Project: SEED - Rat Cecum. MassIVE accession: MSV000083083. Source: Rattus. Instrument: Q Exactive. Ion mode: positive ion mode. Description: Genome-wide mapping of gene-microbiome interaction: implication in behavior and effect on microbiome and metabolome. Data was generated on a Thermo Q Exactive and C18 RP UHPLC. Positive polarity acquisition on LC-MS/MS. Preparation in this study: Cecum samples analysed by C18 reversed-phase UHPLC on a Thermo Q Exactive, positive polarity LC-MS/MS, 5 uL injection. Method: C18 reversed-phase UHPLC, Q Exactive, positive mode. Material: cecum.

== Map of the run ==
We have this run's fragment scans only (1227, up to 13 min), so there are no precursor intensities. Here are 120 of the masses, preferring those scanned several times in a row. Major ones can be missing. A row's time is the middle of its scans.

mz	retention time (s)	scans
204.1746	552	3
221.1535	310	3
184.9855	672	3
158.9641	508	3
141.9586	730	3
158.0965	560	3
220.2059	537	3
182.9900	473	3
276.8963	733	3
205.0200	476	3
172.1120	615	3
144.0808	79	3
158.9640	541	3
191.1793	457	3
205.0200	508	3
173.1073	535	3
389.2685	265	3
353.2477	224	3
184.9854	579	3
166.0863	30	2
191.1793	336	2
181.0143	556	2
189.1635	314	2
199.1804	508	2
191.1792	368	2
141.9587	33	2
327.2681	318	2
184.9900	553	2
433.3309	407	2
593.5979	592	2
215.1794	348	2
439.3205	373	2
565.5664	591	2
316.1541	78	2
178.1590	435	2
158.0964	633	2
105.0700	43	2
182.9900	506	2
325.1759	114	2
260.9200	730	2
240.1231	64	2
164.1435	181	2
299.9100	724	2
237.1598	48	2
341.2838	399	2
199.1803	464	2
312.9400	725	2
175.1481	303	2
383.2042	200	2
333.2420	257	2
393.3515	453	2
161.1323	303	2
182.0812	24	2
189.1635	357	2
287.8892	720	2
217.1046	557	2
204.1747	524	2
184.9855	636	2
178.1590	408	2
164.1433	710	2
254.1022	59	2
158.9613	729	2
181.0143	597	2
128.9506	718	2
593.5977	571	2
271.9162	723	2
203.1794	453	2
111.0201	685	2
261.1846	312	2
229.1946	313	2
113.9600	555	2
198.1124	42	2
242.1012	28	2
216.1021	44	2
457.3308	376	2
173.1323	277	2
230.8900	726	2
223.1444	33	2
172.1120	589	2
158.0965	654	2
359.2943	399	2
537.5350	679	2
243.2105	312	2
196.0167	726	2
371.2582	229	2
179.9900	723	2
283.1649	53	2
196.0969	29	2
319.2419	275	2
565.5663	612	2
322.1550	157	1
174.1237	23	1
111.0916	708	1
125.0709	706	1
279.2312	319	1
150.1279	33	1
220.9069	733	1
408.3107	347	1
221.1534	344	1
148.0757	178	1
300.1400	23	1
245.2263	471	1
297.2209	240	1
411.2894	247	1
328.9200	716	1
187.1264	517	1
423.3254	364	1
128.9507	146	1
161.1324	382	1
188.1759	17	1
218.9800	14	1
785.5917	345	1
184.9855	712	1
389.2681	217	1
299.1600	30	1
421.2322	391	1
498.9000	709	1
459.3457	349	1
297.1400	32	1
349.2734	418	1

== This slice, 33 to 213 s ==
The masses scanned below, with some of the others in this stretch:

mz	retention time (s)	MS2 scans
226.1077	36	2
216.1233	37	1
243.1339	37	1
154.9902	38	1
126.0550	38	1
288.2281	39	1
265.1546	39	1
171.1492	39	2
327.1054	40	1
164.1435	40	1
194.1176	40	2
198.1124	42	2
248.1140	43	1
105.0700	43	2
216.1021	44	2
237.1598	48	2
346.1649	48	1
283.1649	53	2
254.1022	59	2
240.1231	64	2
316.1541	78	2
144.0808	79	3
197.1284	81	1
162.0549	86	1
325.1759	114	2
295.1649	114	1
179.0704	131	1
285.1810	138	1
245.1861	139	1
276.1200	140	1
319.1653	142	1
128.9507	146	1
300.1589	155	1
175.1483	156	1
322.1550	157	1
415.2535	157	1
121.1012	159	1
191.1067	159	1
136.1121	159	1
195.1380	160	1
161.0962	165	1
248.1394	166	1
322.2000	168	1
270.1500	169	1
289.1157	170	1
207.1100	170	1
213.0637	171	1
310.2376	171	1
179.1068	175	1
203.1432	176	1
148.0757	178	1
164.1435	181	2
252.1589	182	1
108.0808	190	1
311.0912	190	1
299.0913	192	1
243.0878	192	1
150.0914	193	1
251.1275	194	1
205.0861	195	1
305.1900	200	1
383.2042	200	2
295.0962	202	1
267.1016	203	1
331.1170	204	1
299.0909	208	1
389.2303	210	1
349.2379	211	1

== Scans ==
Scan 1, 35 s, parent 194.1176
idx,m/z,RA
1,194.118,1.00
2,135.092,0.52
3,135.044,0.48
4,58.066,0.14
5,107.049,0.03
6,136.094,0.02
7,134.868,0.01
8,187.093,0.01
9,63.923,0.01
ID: Ion C11H16NO2+, likely [M]+ of C11H16NO2; structure open. (p = 0.75).
Annotated peaks: 58.066 C3H8N+; 107.049 C7H7O+; 135.044 C8H7O2+; 194.118 C11H16NO2+ (precursor)
Chance of each structure for C11H16NO2 [M]+: 42% (4-carboxyphenyl)methyl-trimethylazanium, C[N+](C)(C)Cc1ccc(C(=O)O)cc1; 4% (3-carboxyphenyl)methyl-trimethylazanium, C[N+](C)(C)Cc1cccc(C(=O)O)c1; 54% something else

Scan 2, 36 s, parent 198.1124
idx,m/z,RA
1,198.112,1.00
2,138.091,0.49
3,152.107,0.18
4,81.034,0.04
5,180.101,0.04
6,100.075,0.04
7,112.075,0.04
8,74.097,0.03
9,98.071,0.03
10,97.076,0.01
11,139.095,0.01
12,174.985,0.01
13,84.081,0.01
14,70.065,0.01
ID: Composition C10H16NO3+; not identified further. (p = 1.00).
Annotated peaks: 74.097 C4H12N+; 81.034 C5H5O+; 100.075 C5H10NO+; 112.075 C6H10NO+; 138.091 C8H12NO+; 152.107 C9H14NO+; 180.101 C10H14NO2+; 198.112 C10H16NO3+ (precursor)

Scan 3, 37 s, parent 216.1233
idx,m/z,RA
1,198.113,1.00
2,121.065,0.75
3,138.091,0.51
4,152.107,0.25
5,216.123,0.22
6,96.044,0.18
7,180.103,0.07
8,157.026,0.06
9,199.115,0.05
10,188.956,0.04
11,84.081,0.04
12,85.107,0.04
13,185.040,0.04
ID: Ion C10H18NO4+, likely [M+H]+ of C10H17NO4; structure open. (p = 0.94).
Annotated peaks: 84.081 C5H10N+; 96.044 C5H6NO+; 121.065 C8H9O+; 138.091 C8H12NO+; 152.107 C9H14NO+; 180.103 C10H14NO2+; 198.113 C10H16NO3+; 216.123 C10H18NO4+ (precursor)

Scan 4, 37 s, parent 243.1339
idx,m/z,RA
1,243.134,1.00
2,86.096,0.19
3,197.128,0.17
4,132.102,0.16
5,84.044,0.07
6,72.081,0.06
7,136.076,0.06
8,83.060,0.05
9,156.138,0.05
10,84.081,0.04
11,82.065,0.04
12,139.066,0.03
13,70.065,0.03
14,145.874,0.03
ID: Composition C11H19N2O4+; not identified further. (p = 1.00). Class: Carboxylic acids and derivatives.
Annotated peaks: 70.065 C4H8N+; 72.081 C4H10N+; 82.065 C5H8N+; 83.060 C4H7N2+; 84.044 C4H6NO+; 84.081 C5H10N+; 86.096 C5H12N+; 132.102 C6H14NO2+; 136.076 C8H10NO+; 156.138 C9H18NO+; 197.128 C10H17N2O2+; 243.134 C11H19N2O4+ (precursor)

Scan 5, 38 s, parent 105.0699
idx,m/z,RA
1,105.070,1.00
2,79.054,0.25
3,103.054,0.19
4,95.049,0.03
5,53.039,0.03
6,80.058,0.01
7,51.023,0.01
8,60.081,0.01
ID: Composition C8H9+; not identified further. (p = 1.00).
Annotated peaks: 53.039 C4H5+; 79.054 C6H7+; 105.070 C8H9+ (precursor)

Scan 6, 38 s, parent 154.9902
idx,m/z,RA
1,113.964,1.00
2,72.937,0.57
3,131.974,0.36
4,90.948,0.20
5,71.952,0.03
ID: Likely inorganic or metal-containing ion. (p = 0.80)

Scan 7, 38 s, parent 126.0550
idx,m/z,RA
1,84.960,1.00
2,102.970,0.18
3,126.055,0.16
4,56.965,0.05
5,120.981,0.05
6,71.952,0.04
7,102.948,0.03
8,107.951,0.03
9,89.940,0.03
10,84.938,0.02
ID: Composition C6H8NO2+; not identified further. This scan alone may not settle the call. Much of the strong signal is not assigned to this ion.

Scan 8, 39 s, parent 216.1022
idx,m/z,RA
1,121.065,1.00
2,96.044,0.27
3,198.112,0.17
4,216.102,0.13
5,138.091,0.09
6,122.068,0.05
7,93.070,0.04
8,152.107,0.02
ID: Ion formula probably C13H14NO2+. (p = 0.88).
Annotated peaks: 93.070 C7H9+; 96.044 C5H6NO+; 121.065 C8H9O+; 216.102 C13H14NO2+ (precursor)

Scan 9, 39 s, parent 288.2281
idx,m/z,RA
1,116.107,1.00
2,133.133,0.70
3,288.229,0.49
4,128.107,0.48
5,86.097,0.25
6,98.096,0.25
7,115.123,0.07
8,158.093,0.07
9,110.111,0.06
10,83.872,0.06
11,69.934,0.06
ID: Ion C14H30N3O3+, likely [M+H]+ of C14H29N3O3; structure open. (p = 0.95). Class: Carboxylic acids and derivatives.
Annotated peaks: 86.097 C5H12N+; 98.096 C6H12N+; 115.123 C6H15N2+; 116.107 C6H14NO+; 128.107 C7H14NO+; 133.133 C6H17N2O+; 158.093 C6H12N3O2+; 288.229 C14H30N3O3+ (precursor)

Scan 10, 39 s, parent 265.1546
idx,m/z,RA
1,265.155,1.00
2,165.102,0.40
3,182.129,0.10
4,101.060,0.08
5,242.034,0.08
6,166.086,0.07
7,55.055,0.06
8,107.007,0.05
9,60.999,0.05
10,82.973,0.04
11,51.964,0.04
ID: Composition C14H21N2O3+; not identified further. This scan alone may not settle the call. (p = 0.96).
Annotated peaks: 55.055 C4H7+; 101.060 C5H9O2+; 165.102 C9H13N2O+; 166.086 C9H12NO2+; 265.155 C14H21N2O3+ (precursor)

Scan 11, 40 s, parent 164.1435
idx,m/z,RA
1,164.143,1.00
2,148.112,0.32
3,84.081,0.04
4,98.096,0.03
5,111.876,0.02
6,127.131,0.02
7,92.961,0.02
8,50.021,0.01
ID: Ion C11H18N+, likely [M+H]+ of C11H17N; structure open. (p = 0.93).
Annotated peaks: 84.081 C5H10N+; 98.096 C6H12N+; 148.112 C10H14N+; 164.143 C11H18N+ (precursor)

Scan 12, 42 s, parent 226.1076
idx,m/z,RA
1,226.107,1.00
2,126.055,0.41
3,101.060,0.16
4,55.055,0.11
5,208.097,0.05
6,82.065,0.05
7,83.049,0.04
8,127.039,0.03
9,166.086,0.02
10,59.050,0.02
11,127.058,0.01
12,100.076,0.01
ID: Ion C11H16NO4+, likely [M+H]+ of C11H15NO4; structure open. (p = 0.95).
Annotated peaks: 55.055 C4H7+; 59.050 C3H7O+; 82.065 C5H8N+; 83.049 C5H7O+; 101.060 C5H9O2+; 126.055 C6H8NO2+; 127.039 C6H7O3+; 166.086 C9H12NO2+; 208.097 C11H14NO3+; 226.107 C11H16NO4+ (precursor)
Chance of each structure for C11H15NO4 [M+H]+: 17% 5-(3-hydroxy-2-methyl-4-oxo-1-pyridinyl)pentanoic acid, Cc1c(O)c(=O)ccn1CCCCC(=O)O; 6% Cc1cc(O)cc(=O)n1CCCCC(=O)O (in silico); 77% something else

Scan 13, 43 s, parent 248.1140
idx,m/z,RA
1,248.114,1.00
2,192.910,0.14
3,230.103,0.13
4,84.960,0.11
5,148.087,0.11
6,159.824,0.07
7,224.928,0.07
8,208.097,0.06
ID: Ion formula probably C11H14N5O2+. This scan alone may not settle the call.

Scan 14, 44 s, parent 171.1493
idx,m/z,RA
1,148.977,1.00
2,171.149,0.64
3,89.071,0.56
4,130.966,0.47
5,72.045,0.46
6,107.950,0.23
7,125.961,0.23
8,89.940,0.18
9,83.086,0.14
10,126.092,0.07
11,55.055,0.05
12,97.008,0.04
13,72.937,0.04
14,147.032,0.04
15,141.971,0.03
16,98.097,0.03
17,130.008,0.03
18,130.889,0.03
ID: Ion formula probably C9H19N2O+. Much of the strong signal is not assigned to this ion.

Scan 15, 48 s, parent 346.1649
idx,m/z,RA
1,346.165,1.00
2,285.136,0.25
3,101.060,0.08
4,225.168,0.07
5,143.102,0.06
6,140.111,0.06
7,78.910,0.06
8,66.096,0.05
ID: Ion formula probably C19H24NO5+. (p = 0.68).
Annotated peaks: 101.060 C5H9O2+; 285.136 C17H19NO3+•; 346.165 C19H24NO5+ (precursor)
Chance of each structure for C19H23NO5 [M+H]+: 28% Tretoquinol, COc1cc(CC2NCCc3cc(O)c(O)cc32)cc(OC)c1OC; 72% something else

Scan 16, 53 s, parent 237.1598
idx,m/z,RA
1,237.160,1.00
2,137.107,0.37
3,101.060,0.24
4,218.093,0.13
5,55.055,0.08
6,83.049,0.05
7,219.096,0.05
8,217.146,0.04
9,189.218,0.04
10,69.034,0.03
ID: Composition C13H21N2O2+; not identified further. (p = 0.98).
Annotated peaks: 55.055 C4H7+; 69.034 C4H5O+; 83.049 C5H7O+; 101.060 C5H9O2+; 137.107 C8H13N2+; 237.160 C13H21N2O2+ (precursor)

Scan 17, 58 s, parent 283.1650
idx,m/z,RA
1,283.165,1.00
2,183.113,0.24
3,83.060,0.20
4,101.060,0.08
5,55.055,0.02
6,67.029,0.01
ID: Ion formula probably C14H23N2O4+. (p = 0.62).
Annotated peaks: 55.055 C4H7+; 67.029 C3H3N2+; 83.060 C4H7N2+; 101.060 C5H9O2+; 183.113 C9H15N2O2+; 283.165 C14H23N2O4+ (precursor)
Chance of each structure for C14H23N2O4 [M]+: 16% Cc1n(CCCCC(=O)O)cc[n+]1CCCCC(=O)O (in silico); 84% something else

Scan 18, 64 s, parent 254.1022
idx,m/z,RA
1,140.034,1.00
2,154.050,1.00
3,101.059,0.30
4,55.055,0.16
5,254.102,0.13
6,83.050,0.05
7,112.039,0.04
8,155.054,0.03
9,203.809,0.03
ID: Composition C12H16NO5+; not identified further. (p = 0.99). Class: Pyridines and derivatives.
Annotated peaks: 55.055 C4H7+; 83.050 C5H7O+; 101.059 C5H9O2+; 140.034 C6H6NO3+; 154.050 C7H8NO3+; 254.102 C12H16NO5+ (precursor)

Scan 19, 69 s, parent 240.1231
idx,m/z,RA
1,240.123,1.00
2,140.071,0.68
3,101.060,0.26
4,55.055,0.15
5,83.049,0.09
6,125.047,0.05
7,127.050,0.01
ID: Composition C12H18NO4+; not identified further. (p = 0.99).
Annotated peaks: 55.055 C4H7+; 83.049 C5H7O+; 101.060 C5H9O2+; 140.071 C7H10NO2+; 240.123 C12H18NO4+ (precursor)

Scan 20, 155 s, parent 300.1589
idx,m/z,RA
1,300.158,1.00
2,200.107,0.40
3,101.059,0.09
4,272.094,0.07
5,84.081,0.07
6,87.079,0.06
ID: Composition C18H22NO3+; not identified further. (p = 0.99).
Annotated peaks: 84.081 C5H10N+; 101.059 C5H9O2+; 200.107 C13H14NO+; 300.158 C18H22NO3+ (precursor)

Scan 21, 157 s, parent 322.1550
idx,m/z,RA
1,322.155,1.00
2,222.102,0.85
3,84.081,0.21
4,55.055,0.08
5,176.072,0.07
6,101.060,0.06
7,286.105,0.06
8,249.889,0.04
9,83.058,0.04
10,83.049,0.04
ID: Formula only (level 4): C19H19N3O2, [M+H]+.
Annotated peaks: 55.055 C4H7+; 83.049 C5H7O+; 84.081 C5H10N+; 101.060 C5H9O2+; 222.102 C14H12N3+; 322.155 C19H20N3O2+ (precursor)

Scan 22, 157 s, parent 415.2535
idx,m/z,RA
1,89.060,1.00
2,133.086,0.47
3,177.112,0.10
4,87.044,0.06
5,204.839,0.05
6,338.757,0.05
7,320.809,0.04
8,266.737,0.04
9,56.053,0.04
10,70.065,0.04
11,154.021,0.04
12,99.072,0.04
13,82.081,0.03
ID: [M+H]+ of C18H38O10: Nonaethylene glycol, OCCOCCOCCOCCOCCOCCOCCOCCOCCO. (p = 0.90). Class: Organooxygen compounds.
Annotated peaks: 87.044 C4H7O2+; 89.060 C4H9O2+; 133.086 C6H13O3+; 177.112 C8H17O4+
Chance of each structure for C18H38O10 [M+H]+: 90% Nonaethylene glycol, OCCOCCOCCOCCOCCOCCOCCOCCOCCO; 10% something else

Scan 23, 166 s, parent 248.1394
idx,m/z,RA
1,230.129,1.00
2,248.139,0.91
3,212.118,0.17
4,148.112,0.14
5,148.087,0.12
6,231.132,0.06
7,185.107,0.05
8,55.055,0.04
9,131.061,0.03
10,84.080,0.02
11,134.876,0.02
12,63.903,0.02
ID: Ion C13H18N3O2+, likely [M+H]+ of C13H17N3O2; structure open. (p = 0.72).
Annotated peaks: 148.087 C8H10N3+; 148.112 C10H14N+; 185.107 C12H13N2+; 212.118 C13H14N3+; 230.129 C13H16N3O+; 248.139 C13H18N3O2+ (precursor)
Chance of each structure for C13H17N3O2 [M+H]+: 6% OC12ONC(c3ccccn3)C1N1CCC2CC1; 4% 5-[(3-cyano-4,6-dimethyl-2-pyridinyl)amino]pentanoic acid, Cc1cc(C)c(C#N)c(NCCCCC(=O)O)n1; 90% something else

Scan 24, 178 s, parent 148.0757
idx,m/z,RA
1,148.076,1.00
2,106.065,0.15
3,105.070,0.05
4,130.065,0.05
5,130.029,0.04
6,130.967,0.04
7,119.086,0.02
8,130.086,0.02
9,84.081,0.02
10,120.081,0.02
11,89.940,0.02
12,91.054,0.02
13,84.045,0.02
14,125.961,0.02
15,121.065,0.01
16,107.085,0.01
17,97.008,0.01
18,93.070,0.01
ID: Composition C9H10NO+; not identified further. (p = 1.00).
Annotated peaks: 84.045 C4H6NO+; 91.054 C7H7+; 93.070 C7H9+; 105.070 C8H9+; 106.065 C7H8N+; 120.081 C8H10N+; 121.065 C8H9O+; 130.065 C9H8N+; 148.076 C9H10NO+ (precursor)
Chance of each structure for C9H9NO [M+H]+: 38% O=C1CCc2ccccc2N1; 5% 2,3-dihydro-1H-quinolin-4-one, O=C1CCNc2ccccc21; 57% something else

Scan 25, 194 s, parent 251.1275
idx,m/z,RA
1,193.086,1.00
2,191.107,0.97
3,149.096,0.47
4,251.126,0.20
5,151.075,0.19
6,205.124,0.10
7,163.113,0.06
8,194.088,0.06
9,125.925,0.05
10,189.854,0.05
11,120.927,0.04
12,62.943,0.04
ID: Ion C14H19O4+, likely [M+H]+ of C14H18O4; structure open. (p = 0.95).
Annotated peaks: 149.096 C10H13O+; 151.075 C9H11O2+; 191.107 C12H15O2+; 193.086 C11H13O3+; 251.126 C14H19O4+ (precursor)

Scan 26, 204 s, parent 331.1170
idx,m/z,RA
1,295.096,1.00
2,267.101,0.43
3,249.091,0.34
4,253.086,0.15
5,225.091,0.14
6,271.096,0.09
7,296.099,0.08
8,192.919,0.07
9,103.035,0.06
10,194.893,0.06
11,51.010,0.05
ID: Ion C18H19O6+, likely [M+H]+ of C18H18O6; structure open. (p = 0.89).
Annotated peaks: 225.091 C15H13O2+; 249.091 C17H13O2+; 253.086 C16H13O3+; 267.101 C17H15O3+; 271.096 C16H15O4+; 295.096 C18H15O4+
Chance of each structure for C18H18O6 [M+H]+: 26% O=C(O)CCc1ccc(O)c(-c2cc(CCC(=O)O)ccc2O)c1; 8% O=C(O)CCc1ccc(Oc2cc(CCC(=O)O)ccc2O)cc1; 66% something else

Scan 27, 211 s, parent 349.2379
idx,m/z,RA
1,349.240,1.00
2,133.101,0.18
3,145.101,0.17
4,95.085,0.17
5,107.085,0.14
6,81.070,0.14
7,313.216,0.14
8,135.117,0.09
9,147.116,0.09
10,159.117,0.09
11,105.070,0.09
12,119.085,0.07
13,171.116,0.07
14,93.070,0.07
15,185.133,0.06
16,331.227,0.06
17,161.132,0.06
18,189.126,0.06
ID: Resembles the [M+H-H2O]+ spectrum of cholic acid (CC(CCC(=O)O)C1CCC2C3C(O)CC4CC(O)CCC4(C)C3CC(O)C12C, m/z 391.2843); the precursor differs by -C3H6. Ion formula C21H33O4+. The formula is firmer than the structure.
Annotated peaks: 81.070 C6H9+; 93.070 C7H9+; 95.085 C7H11+; 105.070 C8H9+; 107.085 C8H11+; 119.085 C9H11+; 133.101 C10H13+; 135.117 C10H15+; 145.101 C11H13+; 147.116 C11H15+; 159.117 C12H15+; 161.132 C12H17+; 171.116 C13H15+; 185.133 C14H17+; 313.216 C21H29O2+; 331.227 C21H31O3+; 349.240 C21H33O4+ (precursor)

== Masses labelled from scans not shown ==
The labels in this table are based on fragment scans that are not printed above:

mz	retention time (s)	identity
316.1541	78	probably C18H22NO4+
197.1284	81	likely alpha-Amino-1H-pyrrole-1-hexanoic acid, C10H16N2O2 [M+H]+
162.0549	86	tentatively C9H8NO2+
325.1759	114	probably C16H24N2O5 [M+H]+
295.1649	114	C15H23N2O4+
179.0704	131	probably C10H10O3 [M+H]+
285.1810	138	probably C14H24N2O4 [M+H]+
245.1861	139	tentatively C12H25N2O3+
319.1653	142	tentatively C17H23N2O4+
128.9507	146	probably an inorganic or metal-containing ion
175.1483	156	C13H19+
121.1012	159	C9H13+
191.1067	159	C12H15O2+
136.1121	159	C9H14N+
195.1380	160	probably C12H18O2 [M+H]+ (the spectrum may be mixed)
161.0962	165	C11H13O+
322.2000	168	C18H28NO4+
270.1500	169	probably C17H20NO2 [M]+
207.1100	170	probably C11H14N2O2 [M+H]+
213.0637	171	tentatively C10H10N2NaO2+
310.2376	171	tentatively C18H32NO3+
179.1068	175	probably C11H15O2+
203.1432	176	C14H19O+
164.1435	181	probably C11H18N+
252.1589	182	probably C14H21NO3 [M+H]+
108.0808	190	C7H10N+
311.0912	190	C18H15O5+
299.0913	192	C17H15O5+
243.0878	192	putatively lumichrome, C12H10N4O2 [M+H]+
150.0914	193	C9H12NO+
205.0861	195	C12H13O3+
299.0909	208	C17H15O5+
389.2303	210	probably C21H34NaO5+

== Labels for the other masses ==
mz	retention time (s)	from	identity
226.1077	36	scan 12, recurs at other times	probably C11H15NO4 [M+H]+ (perhaps background, or a peak's tail)
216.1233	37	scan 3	probably C10H17NO4 [M+H]+
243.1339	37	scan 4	C11H19N2O4+
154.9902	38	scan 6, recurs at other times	probably an inorganic or metal-containing ion (perhaps background, or a peak's tail)
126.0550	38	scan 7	probably C6H8NO2+ (the spectrum may be mixed)
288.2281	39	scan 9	probably C14H29N3O3 [M+H]+
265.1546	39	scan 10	probably C14H21N2O3+
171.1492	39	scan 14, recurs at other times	tentatively C9H19N2O+ (the spectrum may be mixed) (perhaps background, or a peak's tail)
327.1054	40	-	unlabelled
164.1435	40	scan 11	probably C11H17N [M+H]+
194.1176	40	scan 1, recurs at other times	probably C11H16NO2 [M]+ (perhaps background, or a peak's tail)
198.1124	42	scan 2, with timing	probably [M+H-H2O]+ of the molecule that gives 216.1233 (C10H17NO4)
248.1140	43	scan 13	tentatively C11H14N5O2+
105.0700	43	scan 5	C8H9+
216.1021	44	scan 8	tentatively C13H14NO2+
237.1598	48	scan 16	C13H21N2O2+
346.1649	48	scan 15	tentatively C19H24NO5+
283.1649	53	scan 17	tentatively C14H23N2O4+
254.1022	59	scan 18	C12H16NO5+
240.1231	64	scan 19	C12H18NO4+
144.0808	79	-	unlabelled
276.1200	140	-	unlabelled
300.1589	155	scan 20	C18H22NO3+
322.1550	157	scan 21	probably C19H19N3O2 [M+H]+
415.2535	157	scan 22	Nonaethylene glycol, C18H38O10 [M+H]+, usually a lab contaminant
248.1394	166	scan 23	probably C13H17N3O2 [M+H]+
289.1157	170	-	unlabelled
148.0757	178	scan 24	C9H10NO+
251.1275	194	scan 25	probably C14H18O4 [M+H]+
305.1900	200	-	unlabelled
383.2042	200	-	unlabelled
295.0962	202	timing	probably [M+H-2H2O]+ of the molecule that gives 331.1170 (C18H18O6)
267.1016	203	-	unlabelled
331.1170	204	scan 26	probably C18H18O6 [M+H]+
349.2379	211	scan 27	C21H33O4+

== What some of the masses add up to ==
- At 37 s, 2 masses probably come from one molecule, C10H17NO4: 216.1233 [M+H]+ and 198.1124 [M+H-H2O]+.
- At 204 s, 2 masses probably come from one molecule, C18H18O6: 331.1170 [M+H]+ and 295.0962 [M+H-2H2O]+.